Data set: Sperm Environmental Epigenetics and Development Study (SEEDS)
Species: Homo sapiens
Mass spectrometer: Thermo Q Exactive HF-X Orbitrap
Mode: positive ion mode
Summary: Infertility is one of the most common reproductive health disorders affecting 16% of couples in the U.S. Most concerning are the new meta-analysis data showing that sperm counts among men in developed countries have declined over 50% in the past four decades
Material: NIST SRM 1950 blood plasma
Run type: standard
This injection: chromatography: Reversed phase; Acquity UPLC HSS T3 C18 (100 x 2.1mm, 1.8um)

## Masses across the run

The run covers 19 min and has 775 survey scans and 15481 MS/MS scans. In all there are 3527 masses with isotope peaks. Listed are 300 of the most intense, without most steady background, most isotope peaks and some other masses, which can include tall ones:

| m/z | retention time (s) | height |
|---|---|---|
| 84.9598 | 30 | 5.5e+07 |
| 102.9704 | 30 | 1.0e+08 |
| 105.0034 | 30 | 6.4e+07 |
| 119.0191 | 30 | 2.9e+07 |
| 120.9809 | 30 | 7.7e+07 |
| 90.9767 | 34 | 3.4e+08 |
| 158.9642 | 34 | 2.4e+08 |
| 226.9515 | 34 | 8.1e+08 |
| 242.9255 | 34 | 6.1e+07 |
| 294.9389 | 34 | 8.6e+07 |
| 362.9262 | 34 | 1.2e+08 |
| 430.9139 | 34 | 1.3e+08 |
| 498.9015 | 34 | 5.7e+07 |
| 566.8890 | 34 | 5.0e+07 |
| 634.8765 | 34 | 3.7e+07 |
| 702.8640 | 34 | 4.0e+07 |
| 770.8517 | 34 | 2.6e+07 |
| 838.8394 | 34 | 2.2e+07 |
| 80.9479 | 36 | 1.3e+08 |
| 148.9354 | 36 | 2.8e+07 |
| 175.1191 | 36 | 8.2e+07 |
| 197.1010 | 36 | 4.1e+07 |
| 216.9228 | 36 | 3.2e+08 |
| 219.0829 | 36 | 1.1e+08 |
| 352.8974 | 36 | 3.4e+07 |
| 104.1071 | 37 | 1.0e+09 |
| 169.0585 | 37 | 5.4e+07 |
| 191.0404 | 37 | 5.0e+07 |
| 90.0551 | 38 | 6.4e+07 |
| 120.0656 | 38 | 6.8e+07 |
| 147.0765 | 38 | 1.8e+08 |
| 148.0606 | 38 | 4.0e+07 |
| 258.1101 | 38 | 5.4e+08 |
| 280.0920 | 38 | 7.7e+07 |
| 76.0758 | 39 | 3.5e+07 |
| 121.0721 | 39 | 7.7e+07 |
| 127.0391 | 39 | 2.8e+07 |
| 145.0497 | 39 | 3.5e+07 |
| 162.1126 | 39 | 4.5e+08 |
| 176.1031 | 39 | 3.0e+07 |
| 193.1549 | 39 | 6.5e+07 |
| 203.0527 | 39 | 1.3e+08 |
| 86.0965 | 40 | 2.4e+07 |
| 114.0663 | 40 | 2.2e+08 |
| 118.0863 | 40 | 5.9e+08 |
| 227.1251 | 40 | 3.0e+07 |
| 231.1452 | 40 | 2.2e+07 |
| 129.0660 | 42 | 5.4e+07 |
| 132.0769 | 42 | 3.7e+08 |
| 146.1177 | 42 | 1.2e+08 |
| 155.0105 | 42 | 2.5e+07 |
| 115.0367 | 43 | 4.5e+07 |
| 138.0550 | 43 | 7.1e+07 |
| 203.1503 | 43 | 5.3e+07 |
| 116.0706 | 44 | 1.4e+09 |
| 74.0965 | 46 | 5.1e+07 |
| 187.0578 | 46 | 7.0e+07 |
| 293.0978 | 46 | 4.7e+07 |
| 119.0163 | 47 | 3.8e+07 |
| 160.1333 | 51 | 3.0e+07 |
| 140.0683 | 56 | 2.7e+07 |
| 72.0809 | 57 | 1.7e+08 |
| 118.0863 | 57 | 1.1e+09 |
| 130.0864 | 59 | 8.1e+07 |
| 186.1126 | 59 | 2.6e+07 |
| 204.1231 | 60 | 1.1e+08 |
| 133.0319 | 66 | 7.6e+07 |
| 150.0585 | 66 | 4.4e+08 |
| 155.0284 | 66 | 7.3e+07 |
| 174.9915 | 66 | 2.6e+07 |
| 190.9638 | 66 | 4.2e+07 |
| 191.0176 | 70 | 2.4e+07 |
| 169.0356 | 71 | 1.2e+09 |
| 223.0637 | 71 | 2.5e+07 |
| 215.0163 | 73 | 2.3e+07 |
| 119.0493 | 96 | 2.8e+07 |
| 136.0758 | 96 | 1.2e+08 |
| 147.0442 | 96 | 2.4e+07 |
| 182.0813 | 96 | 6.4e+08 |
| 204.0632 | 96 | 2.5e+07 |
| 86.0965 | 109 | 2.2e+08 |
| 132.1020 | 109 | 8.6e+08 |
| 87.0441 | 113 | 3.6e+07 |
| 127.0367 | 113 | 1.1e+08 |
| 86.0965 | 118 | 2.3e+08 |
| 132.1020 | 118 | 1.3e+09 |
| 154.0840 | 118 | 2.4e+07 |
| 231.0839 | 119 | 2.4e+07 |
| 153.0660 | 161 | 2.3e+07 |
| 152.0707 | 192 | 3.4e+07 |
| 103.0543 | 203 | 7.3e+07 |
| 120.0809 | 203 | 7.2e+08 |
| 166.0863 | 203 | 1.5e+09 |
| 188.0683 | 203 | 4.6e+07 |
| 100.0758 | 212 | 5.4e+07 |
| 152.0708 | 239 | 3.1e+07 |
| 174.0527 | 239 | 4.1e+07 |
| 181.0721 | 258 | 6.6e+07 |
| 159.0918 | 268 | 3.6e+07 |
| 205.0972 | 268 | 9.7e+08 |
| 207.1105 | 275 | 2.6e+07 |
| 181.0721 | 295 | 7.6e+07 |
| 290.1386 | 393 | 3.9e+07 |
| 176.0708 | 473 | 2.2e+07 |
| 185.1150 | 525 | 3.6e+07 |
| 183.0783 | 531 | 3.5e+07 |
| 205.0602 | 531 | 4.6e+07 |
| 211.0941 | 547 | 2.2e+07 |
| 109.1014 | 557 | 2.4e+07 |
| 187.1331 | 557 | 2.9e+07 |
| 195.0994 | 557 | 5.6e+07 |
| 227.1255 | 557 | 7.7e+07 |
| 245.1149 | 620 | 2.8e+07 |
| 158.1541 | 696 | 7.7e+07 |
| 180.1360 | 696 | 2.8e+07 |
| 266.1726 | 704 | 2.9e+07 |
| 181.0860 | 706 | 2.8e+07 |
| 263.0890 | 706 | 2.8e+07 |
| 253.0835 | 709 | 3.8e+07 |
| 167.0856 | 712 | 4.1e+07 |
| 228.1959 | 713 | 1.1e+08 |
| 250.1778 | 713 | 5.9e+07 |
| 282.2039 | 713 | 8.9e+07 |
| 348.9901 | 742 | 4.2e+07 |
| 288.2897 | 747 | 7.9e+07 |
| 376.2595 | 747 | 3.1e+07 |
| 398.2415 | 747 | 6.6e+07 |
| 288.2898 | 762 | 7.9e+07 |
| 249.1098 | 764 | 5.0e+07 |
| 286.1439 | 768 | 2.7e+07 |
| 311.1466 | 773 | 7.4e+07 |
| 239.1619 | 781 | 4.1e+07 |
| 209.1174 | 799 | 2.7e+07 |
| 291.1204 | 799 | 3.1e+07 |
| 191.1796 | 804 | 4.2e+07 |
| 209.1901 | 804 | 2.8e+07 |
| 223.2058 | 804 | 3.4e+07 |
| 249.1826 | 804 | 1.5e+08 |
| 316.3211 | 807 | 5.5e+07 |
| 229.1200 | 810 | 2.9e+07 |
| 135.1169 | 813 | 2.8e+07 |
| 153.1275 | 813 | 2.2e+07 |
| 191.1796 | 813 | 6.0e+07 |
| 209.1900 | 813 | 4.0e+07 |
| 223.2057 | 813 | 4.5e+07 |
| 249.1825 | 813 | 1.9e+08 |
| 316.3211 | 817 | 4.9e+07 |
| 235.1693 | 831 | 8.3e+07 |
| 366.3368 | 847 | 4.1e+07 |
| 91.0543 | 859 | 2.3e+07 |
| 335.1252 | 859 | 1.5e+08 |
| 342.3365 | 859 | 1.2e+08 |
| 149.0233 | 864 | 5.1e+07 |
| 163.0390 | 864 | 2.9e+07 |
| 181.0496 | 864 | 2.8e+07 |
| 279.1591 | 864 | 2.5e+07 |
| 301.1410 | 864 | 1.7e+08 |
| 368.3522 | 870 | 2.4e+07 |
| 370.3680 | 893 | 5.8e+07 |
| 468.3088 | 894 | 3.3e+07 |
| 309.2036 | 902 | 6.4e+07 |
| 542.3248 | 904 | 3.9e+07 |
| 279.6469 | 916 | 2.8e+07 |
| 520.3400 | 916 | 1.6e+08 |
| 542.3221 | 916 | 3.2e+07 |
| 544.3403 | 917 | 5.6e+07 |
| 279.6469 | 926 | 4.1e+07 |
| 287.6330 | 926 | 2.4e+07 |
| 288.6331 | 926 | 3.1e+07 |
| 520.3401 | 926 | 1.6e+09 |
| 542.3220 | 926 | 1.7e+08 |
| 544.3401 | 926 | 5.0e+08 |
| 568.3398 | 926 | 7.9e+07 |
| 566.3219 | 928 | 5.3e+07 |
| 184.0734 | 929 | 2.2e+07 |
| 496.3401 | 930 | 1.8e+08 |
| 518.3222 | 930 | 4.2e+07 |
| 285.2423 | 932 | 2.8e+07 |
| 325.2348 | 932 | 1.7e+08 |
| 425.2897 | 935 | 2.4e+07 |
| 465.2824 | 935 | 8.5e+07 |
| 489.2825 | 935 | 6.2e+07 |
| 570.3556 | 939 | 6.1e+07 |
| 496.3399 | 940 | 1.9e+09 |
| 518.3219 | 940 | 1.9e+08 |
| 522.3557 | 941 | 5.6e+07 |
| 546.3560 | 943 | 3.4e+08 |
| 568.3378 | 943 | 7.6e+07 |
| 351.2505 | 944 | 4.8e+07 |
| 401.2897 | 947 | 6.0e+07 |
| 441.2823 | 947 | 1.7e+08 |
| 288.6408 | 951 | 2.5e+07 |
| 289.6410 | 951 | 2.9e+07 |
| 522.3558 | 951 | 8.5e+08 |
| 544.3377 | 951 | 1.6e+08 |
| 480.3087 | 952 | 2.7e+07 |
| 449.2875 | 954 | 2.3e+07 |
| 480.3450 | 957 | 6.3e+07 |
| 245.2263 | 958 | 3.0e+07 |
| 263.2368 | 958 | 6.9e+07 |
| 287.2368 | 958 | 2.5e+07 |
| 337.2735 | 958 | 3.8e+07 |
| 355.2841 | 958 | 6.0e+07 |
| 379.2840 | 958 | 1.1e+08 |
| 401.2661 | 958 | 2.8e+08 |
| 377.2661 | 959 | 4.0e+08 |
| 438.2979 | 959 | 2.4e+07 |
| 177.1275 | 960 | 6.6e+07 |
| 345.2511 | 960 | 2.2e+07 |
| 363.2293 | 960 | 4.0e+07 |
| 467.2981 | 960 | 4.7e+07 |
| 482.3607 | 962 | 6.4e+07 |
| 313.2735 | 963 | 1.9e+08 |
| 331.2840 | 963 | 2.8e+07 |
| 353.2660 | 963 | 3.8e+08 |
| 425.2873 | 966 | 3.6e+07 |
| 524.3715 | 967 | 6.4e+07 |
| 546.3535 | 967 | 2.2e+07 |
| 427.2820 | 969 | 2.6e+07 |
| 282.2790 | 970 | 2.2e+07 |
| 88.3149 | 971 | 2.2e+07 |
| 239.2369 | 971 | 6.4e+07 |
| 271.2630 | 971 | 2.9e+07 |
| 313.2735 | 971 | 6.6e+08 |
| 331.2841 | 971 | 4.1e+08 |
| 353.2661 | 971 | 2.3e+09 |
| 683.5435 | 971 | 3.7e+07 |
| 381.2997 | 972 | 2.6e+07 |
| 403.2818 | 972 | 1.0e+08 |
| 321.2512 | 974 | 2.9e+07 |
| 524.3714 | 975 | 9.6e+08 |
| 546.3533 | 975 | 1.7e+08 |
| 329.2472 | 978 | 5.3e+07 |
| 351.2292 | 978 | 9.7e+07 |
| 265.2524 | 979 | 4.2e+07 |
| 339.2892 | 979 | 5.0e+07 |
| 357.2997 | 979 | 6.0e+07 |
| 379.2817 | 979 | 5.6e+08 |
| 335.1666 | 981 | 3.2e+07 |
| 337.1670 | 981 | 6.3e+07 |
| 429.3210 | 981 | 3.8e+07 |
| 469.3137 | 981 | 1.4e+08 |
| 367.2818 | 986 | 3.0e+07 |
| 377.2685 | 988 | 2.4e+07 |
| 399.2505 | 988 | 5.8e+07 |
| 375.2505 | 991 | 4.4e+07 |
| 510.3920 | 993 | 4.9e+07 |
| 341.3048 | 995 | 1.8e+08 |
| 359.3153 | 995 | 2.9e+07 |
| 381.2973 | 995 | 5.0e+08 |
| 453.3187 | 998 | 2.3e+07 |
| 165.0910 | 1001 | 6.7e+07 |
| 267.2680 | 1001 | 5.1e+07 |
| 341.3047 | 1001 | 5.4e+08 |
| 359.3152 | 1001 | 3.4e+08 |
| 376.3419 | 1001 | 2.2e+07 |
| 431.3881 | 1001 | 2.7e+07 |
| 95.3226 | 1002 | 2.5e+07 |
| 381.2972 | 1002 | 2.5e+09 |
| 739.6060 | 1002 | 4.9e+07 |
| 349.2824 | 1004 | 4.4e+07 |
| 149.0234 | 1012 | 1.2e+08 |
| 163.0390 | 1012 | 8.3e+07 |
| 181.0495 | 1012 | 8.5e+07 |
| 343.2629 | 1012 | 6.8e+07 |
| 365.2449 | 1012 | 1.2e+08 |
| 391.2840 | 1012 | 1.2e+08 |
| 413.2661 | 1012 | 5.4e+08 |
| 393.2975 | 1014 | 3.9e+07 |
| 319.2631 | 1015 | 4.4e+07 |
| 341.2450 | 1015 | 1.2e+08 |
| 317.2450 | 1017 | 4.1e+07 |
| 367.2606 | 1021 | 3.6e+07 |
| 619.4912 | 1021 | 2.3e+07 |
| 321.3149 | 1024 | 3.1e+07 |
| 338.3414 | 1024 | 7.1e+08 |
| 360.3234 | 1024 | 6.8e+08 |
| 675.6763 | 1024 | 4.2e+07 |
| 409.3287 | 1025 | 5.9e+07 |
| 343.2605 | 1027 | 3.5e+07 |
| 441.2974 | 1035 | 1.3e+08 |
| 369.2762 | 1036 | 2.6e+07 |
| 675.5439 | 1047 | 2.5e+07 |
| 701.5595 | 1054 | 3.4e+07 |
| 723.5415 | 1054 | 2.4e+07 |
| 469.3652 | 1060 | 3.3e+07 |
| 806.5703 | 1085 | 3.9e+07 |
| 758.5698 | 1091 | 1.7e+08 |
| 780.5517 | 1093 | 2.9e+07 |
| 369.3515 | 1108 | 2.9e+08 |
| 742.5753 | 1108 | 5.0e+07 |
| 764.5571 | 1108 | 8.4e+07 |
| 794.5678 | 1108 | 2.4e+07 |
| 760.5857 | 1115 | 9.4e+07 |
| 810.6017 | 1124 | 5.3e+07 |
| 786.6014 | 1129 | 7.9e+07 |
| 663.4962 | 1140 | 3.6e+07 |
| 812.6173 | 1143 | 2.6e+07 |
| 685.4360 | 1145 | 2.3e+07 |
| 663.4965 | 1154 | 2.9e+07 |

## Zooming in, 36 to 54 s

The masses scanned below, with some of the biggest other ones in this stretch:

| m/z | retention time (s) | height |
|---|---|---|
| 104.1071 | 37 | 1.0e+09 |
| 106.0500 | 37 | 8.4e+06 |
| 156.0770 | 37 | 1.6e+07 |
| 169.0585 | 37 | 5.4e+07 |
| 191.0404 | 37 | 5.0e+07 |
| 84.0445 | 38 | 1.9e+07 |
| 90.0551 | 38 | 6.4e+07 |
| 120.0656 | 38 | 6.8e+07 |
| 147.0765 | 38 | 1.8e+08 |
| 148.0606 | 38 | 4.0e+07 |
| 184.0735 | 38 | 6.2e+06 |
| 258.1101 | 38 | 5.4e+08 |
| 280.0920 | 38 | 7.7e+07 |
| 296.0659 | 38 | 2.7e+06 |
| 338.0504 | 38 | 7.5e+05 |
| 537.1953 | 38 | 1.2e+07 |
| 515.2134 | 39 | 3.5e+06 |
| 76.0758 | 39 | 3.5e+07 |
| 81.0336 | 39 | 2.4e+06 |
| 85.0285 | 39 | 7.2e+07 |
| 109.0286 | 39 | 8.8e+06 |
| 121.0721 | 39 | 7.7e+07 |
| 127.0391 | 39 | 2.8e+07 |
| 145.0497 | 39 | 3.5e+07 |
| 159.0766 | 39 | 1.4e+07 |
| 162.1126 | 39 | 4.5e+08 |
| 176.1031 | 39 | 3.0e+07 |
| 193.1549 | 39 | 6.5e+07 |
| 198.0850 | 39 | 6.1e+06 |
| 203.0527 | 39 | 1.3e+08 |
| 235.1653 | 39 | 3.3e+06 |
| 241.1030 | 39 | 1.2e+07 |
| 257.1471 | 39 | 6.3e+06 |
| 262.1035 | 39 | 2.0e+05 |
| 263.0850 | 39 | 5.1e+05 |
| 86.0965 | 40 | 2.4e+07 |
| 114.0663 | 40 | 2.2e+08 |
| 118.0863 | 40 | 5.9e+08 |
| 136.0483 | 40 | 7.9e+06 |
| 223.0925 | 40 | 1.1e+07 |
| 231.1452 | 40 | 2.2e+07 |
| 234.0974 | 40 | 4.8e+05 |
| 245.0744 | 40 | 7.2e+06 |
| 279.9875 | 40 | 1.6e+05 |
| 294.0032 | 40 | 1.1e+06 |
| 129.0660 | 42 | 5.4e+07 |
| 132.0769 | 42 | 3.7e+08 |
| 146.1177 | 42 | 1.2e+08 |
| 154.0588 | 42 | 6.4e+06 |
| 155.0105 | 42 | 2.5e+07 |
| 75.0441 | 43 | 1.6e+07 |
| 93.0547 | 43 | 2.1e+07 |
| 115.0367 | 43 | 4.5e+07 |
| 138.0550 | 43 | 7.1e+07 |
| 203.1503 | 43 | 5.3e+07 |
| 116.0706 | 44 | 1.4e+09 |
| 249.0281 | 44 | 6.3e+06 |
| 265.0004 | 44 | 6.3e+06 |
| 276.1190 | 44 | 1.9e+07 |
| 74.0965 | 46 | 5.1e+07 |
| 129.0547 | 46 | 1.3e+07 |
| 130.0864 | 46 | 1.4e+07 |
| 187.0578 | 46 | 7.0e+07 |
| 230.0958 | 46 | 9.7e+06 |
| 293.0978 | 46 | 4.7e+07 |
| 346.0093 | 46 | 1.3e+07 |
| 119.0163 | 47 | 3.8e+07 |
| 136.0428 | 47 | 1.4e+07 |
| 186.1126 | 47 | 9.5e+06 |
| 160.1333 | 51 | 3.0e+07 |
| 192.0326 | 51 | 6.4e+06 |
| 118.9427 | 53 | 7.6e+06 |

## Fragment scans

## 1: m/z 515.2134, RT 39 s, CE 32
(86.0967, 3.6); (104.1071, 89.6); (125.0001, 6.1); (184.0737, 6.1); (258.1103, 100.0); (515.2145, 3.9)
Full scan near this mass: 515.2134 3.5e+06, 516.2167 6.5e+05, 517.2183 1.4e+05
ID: Composition C16H41N2O12P2+; not identified further. Estimated probability 0.96.
Peak formulas, by exact mass: 104.1071 = C5H14NO+ | 125.0001 = C2H6O4P+ | 184.0737 = C5H15NO4P+ | 258.1103 = C8H21NO6P+ | 515.2145 = precursor

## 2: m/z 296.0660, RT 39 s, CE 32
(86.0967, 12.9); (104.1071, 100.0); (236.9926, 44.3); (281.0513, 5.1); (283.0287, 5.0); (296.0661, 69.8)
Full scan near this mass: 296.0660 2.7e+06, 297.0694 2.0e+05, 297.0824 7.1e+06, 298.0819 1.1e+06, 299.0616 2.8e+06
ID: [M+K]+ of C8H20NO6P: Glycero-3-phosphocholine, C[N+](C)(C)CCOP(=O)([O-])OCC(O)CO. Estimated probability 0.94. Likely class: Glycerophospholipids.
Chance of each structure for C8H20NO6P [M+K]+: Glycero-3-phosphocholine, C[N+](C)(C)CCOP(=O)([O-])OCC(O)CO 94% | none of these 6%
Peak formulas, by exact mass: 86.0967 = C5H12N+ | 104.1071 = C5H14NO+ choline | 236.9926 = C5H11KO6P+ (*CCOP(=O)([O-])OCC(O)CO) | 296.0661 = precursor

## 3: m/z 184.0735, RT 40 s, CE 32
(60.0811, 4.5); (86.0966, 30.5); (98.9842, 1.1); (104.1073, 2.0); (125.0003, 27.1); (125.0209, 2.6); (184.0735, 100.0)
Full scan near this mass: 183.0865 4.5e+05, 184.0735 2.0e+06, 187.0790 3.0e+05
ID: Composition C7H15KNO2+; not identified further. Another ion of the same compound would help confirm this. Estimated probability 0.98.
Peak formulas, by exact mass: 60.0811 = C3H10N+ (C4H5KO2 lost) | 86.0966 = C5H12N+ (C2H3KO2 lost) | 104.1073 = C5H14NO+ (C2HKO lost) | 125.0003 = C4H6KO2+ (C3H9N lost) | 184.0735 = precursor

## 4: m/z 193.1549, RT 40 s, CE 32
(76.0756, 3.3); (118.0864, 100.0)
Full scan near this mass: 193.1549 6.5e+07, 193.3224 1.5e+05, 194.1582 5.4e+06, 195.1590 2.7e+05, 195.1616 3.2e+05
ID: Composition C8H21N2O3+; not identified further. Estimated probability 0.92.
Peak formulas, by exact mass: 118.0864 = C5H12NO2+ (C3H9NO lost)

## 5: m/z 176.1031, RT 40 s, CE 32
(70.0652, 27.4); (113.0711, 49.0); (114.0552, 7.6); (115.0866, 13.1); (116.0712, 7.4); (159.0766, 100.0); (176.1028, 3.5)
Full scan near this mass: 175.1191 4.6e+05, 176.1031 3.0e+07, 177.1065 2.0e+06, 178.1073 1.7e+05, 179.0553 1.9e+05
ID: Level 2: Citrulline | C6H13N3O3 | [M+H]+ | NC(=O)NCCCC(N)C(=O)O Stereochemistry is not determined. Compound class: Organic acids and derivatives > Carboxylic acids and derivatives.
Peak formulas, by exact mass: 70.0652 = C4H8N+ (C2H6N2O3 lost) | 113.0711 = C5H9N2O+ (CH5NO2 lost) | 114.0552 = C5H8NO2+ (CH6N2O lost) | 115.0866 = C5H11N2O+ (CH3NO2 lost) | 116.0712 = C5H10NO2+ (*CCCC(N)C(=O)O) | 159.0766 = C6H11N2O3+ (NH3 lost) | 176.1028 = precursor

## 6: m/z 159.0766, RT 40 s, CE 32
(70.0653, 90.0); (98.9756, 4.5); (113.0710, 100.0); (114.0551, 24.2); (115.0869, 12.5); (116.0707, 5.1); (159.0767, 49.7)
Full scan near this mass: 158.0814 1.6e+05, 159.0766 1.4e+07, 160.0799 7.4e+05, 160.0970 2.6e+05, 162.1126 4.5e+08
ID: Appears at about the same time as scan 5, and together they fit one molecule, C6H13N3O3, as [M+H]+ there and [M+H-NH3]+ here. The ion is then C6H11N2O3+.
Peak formulas, by exact mass: 70.0653 = C4H8N+ (C2H3NO3 lost) | 113.0710 = C5H9N2O+ (CH2O2 lost) | 114.0551 = C5H8NO2+ (CH3NO lost) | 115.0869 = C5H11N2O+ (CO2 lost) | 116.0707 = C5H10NO2+ (HNCO lost) | 159.0767 = precursor

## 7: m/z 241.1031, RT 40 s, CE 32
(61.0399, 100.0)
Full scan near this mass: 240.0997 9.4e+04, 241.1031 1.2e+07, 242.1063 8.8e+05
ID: Composition C7H17N2O7+; not identified further. Another ion of the same compound would help confirm this. Estimated probability 0.98.

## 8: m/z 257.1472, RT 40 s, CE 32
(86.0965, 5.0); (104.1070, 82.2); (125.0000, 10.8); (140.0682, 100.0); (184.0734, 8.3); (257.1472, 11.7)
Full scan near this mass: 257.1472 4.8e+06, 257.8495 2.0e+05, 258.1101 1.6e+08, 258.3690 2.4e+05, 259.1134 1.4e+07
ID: Composition C10H22N2NaO4+; not identified further. Estimated probability 0.93. Likely class: Carboxylic acids and derivatives.
Peak formulas, by exact mass: 86.0965 = C5H12N+ (C5H10NNaO4 lost) | 104.1070 = C5H14NO+ (C5H8NNaO3 lost) | 140.0682 = C5H11NNaO2+ (C5H11NO2 lost) | 257.1472 = precursor

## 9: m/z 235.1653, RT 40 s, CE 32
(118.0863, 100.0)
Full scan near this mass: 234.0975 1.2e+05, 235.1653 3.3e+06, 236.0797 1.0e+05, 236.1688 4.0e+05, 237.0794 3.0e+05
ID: Composition C10H23N2O4+; not identified further. Estimated probability 0.96.
Peak formulas, by exact mass: 118.0863 = C5H12NO2+ (C5H11NO2 lost)

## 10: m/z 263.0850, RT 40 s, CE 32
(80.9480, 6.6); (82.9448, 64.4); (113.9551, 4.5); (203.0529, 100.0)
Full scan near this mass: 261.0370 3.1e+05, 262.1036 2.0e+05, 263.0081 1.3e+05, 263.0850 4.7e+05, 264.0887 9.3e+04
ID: Composition C7H16N2NaO7+; not identified further. Another ion of the same compound would help confirm this. Estimated probability 0.90.
Peak formulas, by exact mass: 203.0529 = C6H12NaO6+ (CH4N2O lost)

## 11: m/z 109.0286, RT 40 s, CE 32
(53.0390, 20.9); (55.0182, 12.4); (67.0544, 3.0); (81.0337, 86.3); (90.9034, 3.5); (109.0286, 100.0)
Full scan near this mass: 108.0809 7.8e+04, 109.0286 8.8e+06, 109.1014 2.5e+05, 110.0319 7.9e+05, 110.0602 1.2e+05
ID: Composition C6H5O2+; not identified further. Estimated probability 1.00.
Chance of each structure: 1,4-benzoquinone, O=C1C=CC(=O)C=C1 as [M+H]+ 27% | 5-Hydroxymethyl-2-furancarboxaldehyde, O=Cc1ccc(CO)o1 as [M+H-H2O]+ 10% | 1,2-Benzoquinone, O=C1C=CC=CC1=O as [M+H]+ 6% | none of these 57%
Peak formulas, by exact mass: 53.0390 = C4H5+ (C2O2 lost) | 55.0182 = C3H3O+ (C3H2O lost) | 81.0337 = C5H5O+ (CO lost) | 109.0286 = precursor

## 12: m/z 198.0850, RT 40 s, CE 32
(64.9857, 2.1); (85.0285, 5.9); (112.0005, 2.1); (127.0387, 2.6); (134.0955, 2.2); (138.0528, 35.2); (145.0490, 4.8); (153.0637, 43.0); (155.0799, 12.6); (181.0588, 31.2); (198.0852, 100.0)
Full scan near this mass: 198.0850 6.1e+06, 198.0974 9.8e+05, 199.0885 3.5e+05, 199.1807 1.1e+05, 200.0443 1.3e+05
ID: Comes out with scan 5, and together they fit one molecule, C6H13N3O3, as [M+H]+ there and [M+Na]+ here. [M+Na]+ of C6H13N3O3, probably Citrulline, NC(=O)NCCCC(N)C(=O)O. Estimated probability 0.87. Likely class: Carboxylic acids and derivatives.
Chance of each structure for C6H13N3O3 [M+Na]+: Citrulline, NC(=O)NCCCC(N)C(=O)O 87% | none of these 13%
Peak formulas, by exact mass: 85.0285 = C4H5O2+ (C2H8N3NaO lost) | 112.0005 = C2H3NNaO3+ (C4H10N2 lost) | 138.0528 = C5H9NNaO2+ (CH4N2O lost) | 153.0637 = C5H10N2NaO2+ (CH3NO lost) | 155.0799 = C5H12N2NaO2+ (HNCO lost) | 181.0588 = C6H10N2NaO3+ (NH3 lost) | 198.0852 = precursor

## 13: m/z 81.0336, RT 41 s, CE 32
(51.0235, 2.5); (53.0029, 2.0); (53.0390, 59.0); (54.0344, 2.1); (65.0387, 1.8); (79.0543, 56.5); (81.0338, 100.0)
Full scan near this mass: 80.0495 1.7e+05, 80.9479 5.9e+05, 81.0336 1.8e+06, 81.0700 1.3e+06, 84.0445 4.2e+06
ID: Comes out with scan 11, which has this ion among its fragments, so it may be a piece broken off in the ion source. Going by this scan only: Composition C5H5O+; not identified further. Estimated probability 0.97.
Peak formulas, by exact mass: 51.0235 = C4H3+ (CH2O lost) | 53.0390 = C4H5+ (CO lost) | 81.0338 = precursor

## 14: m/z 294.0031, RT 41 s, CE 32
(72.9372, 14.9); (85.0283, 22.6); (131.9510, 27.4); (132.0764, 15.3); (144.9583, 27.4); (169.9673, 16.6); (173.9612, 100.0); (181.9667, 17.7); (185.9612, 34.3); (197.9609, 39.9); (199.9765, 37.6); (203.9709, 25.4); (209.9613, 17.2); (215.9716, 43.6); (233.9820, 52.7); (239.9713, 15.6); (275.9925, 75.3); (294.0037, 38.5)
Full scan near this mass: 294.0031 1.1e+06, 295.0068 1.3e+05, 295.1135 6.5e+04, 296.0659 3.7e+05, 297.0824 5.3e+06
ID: Reads as inorganic or metal-containing ion. Estimated probability 0.80.

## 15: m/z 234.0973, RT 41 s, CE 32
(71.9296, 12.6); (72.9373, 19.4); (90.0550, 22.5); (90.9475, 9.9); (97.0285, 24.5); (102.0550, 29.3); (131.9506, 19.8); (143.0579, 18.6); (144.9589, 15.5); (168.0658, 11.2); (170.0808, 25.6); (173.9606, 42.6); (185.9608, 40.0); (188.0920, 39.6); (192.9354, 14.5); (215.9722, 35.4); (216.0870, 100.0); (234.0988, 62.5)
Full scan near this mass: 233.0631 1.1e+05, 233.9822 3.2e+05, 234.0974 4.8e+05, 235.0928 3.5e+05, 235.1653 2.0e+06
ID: Best ion formula, uncertain: C9H16NO6+. Estimated probability 0.81.
Chance of each structure for C9H17NO7 [M+H-H2O]+: CC(NC(C=O)C(O)C(O)C(O)CO)C(=O)O 30% | N-(1-Deoxy-1-fructosyl)alanine, CC(NCC1(O)OC(CO)C(O)C1O)C(=O)O 10% | N-(1-deoxy-fructopyranos-1-yl)-alanine betaine, CC(NCC1(O)OCC(O)C(O)C1O)C(=O)O 4% | none of these 56%
Peak formulas, by exact mass: 90.0550 = C3H8NO2+ (C6H8O4 lost) | 97.0285 = C5H5O2+ (C4H11NO4 lost) | 102.0550 = C4H8NO2+ (C5H8O4 lost) | 168.0658 = C8H10NO3+ | 170.0808 = C8H12NO3+ (CH2O2 + H2O lost) | 188.0920 = C8H14NO4+ (CH2O2 lost) | 216.0870 = C9H14NO5+ (H2O lost) | 234.0988 = precursor

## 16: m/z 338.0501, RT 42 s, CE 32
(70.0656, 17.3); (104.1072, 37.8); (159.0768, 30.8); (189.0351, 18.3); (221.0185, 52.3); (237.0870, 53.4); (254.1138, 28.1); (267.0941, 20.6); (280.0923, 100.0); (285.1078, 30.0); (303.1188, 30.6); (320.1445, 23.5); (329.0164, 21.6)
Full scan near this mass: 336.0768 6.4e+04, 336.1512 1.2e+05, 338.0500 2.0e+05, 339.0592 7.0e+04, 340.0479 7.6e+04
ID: Fragments with one fitting formula: 159.0768 C6H11N2O3+, 104.1072 C5H14NO+, 70.0656 C4H8N+. Often a marker: 104.1072 (choline), 70.0656 (proline immonium); isomers are possible. No formula scored well. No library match.

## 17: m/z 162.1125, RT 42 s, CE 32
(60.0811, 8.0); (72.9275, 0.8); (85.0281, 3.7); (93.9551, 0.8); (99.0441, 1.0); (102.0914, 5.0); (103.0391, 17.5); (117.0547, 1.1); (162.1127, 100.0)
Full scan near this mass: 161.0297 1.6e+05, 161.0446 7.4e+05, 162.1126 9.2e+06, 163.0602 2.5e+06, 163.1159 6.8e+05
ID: Composition C7H16NO3+; not identified further. Estimated probability 1.00.
Peak formulas, by exact mass: 60.0811 = C3H10N+ (C4H6O3 lost) | 85.0281 = C4H5O2+ | 99.0441 = C5H7O2+ | 102.0914 = C5H12NO+ (C2H4O2 lost) | 103.0391 = C4H7O3+ (C3H9N lost) | 117.0547 = C5H9O3+ (C2H7N lost) | 162.1127 = precursor

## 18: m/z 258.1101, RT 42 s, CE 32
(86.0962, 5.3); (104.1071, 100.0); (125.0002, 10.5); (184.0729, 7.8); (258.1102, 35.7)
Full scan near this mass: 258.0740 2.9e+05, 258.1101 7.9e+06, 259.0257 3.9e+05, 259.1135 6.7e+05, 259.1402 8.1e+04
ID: Comes out with scan 2, and the two masses fit one molecule, C8H20NO6P, as [M+K]+ there and [M+H]+ here. From this scan alone: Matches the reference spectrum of Glycero-3-phosphocholine. Formula C8H21NO6P, ion [M]+, structure C[N+](C)(C)CCOP(=O)(O)OCC(O)CO.
Peak formulas, by exact mass: 86.0962 = C5H12N+ (C3H9O6P lost) | 104.1071 = C5H14NO+ (C3H7O5P lost) | 125.0002 = C2H6O4P+ (C6H15NO2 lost) | 184.0729 = C5H15NO4P+ (C3H6O2 lost) | 258.1102 = precursor

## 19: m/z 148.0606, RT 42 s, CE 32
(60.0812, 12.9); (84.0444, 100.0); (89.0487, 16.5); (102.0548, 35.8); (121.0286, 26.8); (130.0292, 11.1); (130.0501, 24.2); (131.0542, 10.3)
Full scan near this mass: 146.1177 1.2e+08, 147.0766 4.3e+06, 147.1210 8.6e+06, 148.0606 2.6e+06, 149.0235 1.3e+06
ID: Composition C5H10NO4+; not identified further. Estimated probability 1.00. Likely class: Carboxylic acids and derivatives.
Peak formulas, by exact mass: 60.0812 = C3H10N+ (C2O4 lost) | 84.0444 = C4H6NO+ (CH2O2 + H2O lost) | 102.0548 = C4H8NO2+ (CH2O2 lost) | 130.0501 = C5H8NO3+ (H2O lost)

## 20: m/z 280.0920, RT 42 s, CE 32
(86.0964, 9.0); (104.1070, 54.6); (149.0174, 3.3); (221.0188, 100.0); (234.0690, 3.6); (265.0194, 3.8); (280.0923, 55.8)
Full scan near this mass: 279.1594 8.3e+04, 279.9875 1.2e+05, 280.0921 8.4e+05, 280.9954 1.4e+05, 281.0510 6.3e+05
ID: Comes out with scan 2, and the two masses fit one molecule, C8H20NO6P, as [M+K]+ there and [M+Na]+ here. [M+Na]+ of C8H20NO6P, probably Glycero-3-phosphocholine, C[N+](C)(C)CCOP(=O)([O-])OCC(O)CO. Estimated probability 0.80. Likely class: Glycerophospholipids.
Chance of each structure for C8H20NO6P [M+Na]+: Glycero-3-phosphocholine, C[N+](C)(C)CCOP(=O)([O-])OCC(O)CO 80% | none of these 20%
Peak formulas, by exact mass: 86.0964 = C5H12N+ (C3H8NaO6P lost) | 104.1070 = C5H14NO+ choline | 221.0188 = C5H11NaO6P+ (*CCOP(=O)([O-])OCC(O)CO) | 280.0923 = precursor

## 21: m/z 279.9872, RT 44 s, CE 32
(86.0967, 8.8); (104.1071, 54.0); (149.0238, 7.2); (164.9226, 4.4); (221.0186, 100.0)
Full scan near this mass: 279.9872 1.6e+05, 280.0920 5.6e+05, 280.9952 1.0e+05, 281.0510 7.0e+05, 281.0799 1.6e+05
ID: No formula scored well. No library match. The spectrum may be mixed.

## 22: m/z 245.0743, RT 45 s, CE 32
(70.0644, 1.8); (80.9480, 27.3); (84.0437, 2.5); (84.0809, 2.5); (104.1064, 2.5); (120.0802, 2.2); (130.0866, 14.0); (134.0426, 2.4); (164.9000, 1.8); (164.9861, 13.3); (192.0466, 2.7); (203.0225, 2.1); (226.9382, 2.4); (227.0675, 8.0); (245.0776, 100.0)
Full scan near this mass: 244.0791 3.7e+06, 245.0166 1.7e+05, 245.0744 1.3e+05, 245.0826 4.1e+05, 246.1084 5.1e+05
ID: No formula scored well. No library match. The spectrum may be mixed.

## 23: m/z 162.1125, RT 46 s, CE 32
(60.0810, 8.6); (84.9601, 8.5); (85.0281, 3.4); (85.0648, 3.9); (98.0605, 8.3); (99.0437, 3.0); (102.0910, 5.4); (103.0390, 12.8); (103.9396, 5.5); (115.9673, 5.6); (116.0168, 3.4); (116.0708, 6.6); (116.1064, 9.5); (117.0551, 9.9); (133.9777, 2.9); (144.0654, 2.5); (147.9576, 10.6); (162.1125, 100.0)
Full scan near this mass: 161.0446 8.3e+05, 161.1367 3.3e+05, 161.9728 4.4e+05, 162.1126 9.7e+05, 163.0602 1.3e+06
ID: Composition C7H16NO3+; not identified further. Estimated probability 0.99.
Peak formulas, by exact mass: 60.0810 = C3H10N+ (C4H6O3 lost) | 85.0281 = C4H5O2+ | 85.0648 = C5H9O+ (C2H7NO2 lost) | 98.0605 = C5H8NO+ | 99.0437 = C5H7O2+ | 102.0910 = C5H12NO+ (C2H4O2 lost) | 103.0390 = C4H7O3+ (C3H9N lost) | 116.0708 = C5H10NO2+ (C2H6O lost) | 116.1064 = C6H14NO+ (CH2O2 lost) | 117.0551 = C5H9O3+ (C2H7N lost) | 162.1125 = precursor

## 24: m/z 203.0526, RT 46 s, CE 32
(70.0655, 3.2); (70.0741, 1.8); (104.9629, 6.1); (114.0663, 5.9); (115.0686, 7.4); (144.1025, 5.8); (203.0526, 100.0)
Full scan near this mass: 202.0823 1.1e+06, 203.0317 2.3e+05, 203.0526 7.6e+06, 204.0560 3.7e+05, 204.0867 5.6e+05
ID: No formula scored well. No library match.

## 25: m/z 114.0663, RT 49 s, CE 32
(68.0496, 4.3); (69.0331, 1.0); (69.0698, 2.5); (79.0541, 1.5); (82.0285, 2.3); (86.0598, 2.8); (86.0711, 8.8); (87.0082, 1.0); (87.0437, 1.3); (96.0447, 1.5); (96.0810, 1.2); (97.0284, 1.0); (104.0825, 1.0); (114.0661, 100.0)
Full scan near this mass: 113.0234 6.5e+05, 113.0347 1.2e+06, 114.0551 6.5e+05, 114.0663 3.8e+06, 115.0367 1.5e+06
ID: [M+H]+ of C4H7N3O; probably Creatinine, CN1CC(=O)NC1=N or a near isomer.

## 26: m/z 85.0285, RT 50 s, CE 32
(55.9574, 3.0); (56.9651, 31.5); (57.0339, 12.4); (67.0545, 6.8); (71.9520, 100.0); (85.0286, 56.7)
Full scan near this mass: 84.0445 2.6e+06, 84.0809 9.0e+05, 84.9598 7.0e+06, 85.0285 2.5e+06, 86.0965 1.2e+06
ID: Comes out with scan 17, whose fragments include this mass, so it may be a piece broken off in the ion source. From this scan alone: Composition C4H5O2+; not identified further. A better scan would help confirm this. The spectrum may be mixed.

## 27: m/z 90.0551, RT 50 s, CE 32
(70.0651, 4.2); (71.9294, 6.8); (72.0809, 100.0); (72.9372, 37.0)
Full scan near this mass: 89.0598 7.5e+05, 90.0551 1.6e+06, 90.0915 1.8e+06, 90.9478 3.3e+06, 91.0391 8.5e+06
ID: Best ion formula, uncertain: C3H8NO2+. Much of the strong signal is not assigned to this ion. The spectrum may be mixed.

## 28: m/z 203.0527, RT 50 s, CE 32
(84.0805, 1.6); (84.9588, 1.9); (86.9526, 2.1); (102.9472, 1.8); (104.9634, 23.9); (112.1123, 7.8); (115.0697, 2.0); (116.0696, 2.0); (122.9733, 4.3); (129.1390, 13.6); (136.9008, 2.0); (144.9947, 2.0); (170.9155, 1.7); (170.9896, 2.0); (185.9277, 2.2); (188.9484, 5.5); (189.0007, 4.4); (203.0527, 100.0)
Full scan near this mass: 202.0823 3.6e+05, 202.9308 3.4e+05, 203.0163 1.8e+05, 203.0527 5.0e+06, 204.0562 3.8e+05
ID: Best ion formula, uncertain: C6H12NaO6+. A better scan would help confirm this.

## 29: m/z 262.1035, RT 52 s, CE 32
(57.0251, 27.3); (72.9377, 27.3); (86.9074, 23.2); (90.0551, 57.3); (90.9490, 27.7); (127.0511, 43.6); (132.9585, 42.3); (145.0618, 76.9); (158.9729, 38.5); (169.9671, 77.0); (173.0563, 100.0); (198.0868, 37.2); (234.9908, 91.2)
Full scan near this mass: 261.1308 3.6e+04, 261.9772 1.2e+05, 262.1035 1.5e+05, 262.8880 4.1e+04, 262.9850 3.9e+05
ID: Best ion formula, uncertain: C9H16N3O6+. A better scan would help confirm this.

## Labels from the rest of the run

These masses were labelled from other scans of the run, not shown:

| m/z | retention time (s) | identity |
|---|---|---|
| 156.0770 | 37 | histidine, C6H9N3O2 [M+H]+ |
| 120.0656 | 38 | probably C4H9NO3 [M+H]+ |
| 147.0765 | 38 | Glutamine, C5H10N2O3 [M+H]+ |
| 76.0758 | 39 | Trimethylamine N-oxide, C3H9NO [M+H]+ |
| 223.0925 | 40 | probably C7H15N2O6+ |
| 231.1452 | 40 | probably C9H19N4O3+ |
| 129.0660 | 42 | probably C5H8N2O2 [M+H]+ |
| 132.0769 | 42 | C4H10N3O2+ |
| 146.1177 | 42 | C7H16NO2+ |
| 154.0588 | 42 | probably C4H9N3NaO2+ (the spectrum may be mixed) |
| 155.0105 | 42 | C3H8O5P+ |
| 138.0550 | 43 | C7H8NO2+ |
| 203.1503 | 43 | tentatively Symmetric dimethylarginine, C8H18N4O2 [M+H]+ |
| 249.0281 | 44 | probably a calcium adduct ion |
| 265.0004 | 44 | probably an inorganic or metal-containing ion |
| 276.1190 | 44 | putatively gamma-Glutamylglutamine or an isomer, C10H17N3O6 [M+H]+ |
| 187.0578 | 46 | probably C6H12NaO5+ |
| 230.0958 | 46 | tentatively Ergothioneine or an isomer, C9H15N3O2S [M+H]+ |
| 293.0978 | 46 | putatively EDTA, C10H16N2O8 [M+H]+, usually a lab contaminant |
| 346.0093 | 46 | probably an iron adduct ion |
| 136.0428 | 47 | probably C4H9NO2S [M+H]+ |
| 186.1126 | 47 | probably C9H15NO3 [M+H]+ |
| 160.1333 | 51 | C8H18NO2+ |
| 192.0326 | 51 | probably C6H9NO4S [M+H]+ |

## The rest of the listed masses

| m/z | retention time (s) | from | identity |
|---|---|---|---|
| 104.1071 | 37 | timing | probably an in-source fragment of the molecule that gives 258.1101 (putatively Glycero-3-phosphocholine) |
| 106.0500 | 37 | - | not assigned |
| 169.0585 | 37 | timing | probably [M+Na]+ of the molecule that gives 147.0765 (Glutamine) |
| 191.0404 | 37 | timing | probably [M+2Na-H]+ of the molecule that gives 147.0765 (Glutamine) |
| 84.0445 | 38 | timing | probably [M+H-2H2O]+ of the molecule that gives 120.0656 (C4H9NO3) |
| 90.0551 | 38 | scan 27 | tentatively C3H8NO2+ (the spectrum may be mixed) |
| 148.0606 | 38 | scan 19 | C5H10NO4+ |
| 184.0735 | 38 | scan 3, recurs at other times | probably C7H15KNO2+ (perhaps background, or a peak's tail) |
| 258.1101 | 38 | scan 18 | putatively Glycero-3-phosphocholine, C8H21NO6P [M]+ |
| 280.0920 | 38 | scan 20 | likely Glycero-3-phosphocholine, C8H20NO6P [M+Na]+ |
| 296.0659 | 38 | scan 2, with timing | probably [M+K]+ of the molecule that gives 280.0920 (likely Glycero-3-phosphocholine) |
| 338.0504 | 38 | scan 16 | not assigned |
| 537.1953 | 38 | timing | probably [2M+Na]+ of the molecule that gives 280.0920 (likely Glycero-3-phosphocholine) |
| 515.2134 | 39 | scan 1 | C16H41N2O12P2+ |
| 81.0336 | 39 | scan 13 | C5H5O+ |
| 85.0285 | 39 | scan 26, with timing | C4H5O2+, probably an in-source fragment of the molecule that gives 162.1126 (C7H16NO3+) |
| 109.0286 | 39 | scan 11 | C6H5O2+ |
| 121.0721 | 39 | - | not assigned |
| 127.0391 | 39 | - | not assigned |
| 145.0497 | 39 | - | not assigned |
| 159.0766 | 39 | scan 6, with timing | probably [M+H-NH3]+ of the molecule that gives 176.1031 (putatively Citrulline) |
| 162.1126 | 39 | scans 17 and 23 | C7H16NO3+ |
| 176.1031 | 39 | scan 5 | putatively Citrulline, C6H13N3O3 [M+H]+ |
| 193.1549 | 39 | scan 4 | C8H21N2O3+ |
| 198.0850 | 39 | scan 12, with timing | probably [M+Na]+ of the molecule that gives 176.1031 (putatively Citrulline) |
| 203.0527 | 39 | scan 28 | tentatively C6H12NaO6+ |
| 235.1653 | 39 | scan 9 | C10H23N2O4+ |
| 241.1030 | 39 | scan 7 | probably C7H17N2O7+ |
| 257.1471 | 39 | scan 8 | C10H22N2NaO4+ |
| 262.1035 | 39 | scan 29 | tentatively C9H16N3O6+ |
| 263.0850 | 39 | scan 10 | probably C7H16N2NaO7+ |
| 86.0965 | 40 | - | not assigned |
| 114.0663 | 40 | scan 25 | likely Creatinine or an isomer, C4H7N3O [M+H]+ |
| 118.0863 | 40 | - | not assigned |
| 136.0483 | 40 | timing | probably [M+Na]+ of the molecule that gives 114.0663 (likely Creatinine or an isomer) |
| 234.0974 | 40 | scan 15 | tentatively C9H16NO6+ |
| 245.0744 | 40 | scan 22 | not assigned |
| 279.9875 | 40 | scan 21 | not assigned |
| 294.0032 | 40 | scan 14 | probably an inorganic or metal-containing ion |
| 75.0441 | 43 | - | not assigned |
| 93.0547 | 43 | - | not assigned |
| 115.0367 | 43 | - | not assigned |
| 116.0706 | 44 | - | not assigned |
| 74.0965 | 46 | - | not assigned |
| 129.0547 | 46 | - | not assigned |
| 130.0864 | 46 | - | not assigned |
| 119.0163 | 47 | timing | probably [M+H-NH3]+ of the molecule that gives 136.0428 (C4H9NO2S) |
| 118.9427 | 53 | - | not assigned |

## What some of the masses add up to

- At 38 s, 2 masses probably come from one molecule, putatively Glycero-3-phosphocholine (C8H21NO6P): 258.1101 [M]+ and 104.1071 fragment.
- At 38 s, 3 masses probably come from one molecule, likely Glycero-3-phosphocholine (C8H20NO6P): 280.0920 [M+Na]+, 296.0659 [M+K]+ and 537.1953 [2M+Na]+.
- At 38 s, 3 masses probably come from one molecule, Glutamine (C5H10N2O3): 147.0765 [M+H]+, 169.0585 [M+Na]+ and 191.0404 [M+2Na-H]+.
- At 38 s, 2 masses probably come from one molecule, C4H9NO3: 120.0656 [M+H]+ and 84.0445 [M+H-2H2O]+.
- At 39 s, 3 masses probably come from one molecule, putatively Citrulline (C6H13N3O3): 176.1031 [M+H]+, 198.0850 [M+Na]+ and 159.0766 [M+H-NH3]+.
- At 40 s, 2 masses probably come from one molecule, likely Creatinine or an isomer (C4H7N3O): 114.0663 [M+H]+ and 136.0483 [M+Na]+.
- At 47 s, 2 masses probably come from one molecule, C4H9NO2S: 136.0428 [M+H]+ and 119.0163 [M+H-NH3]+.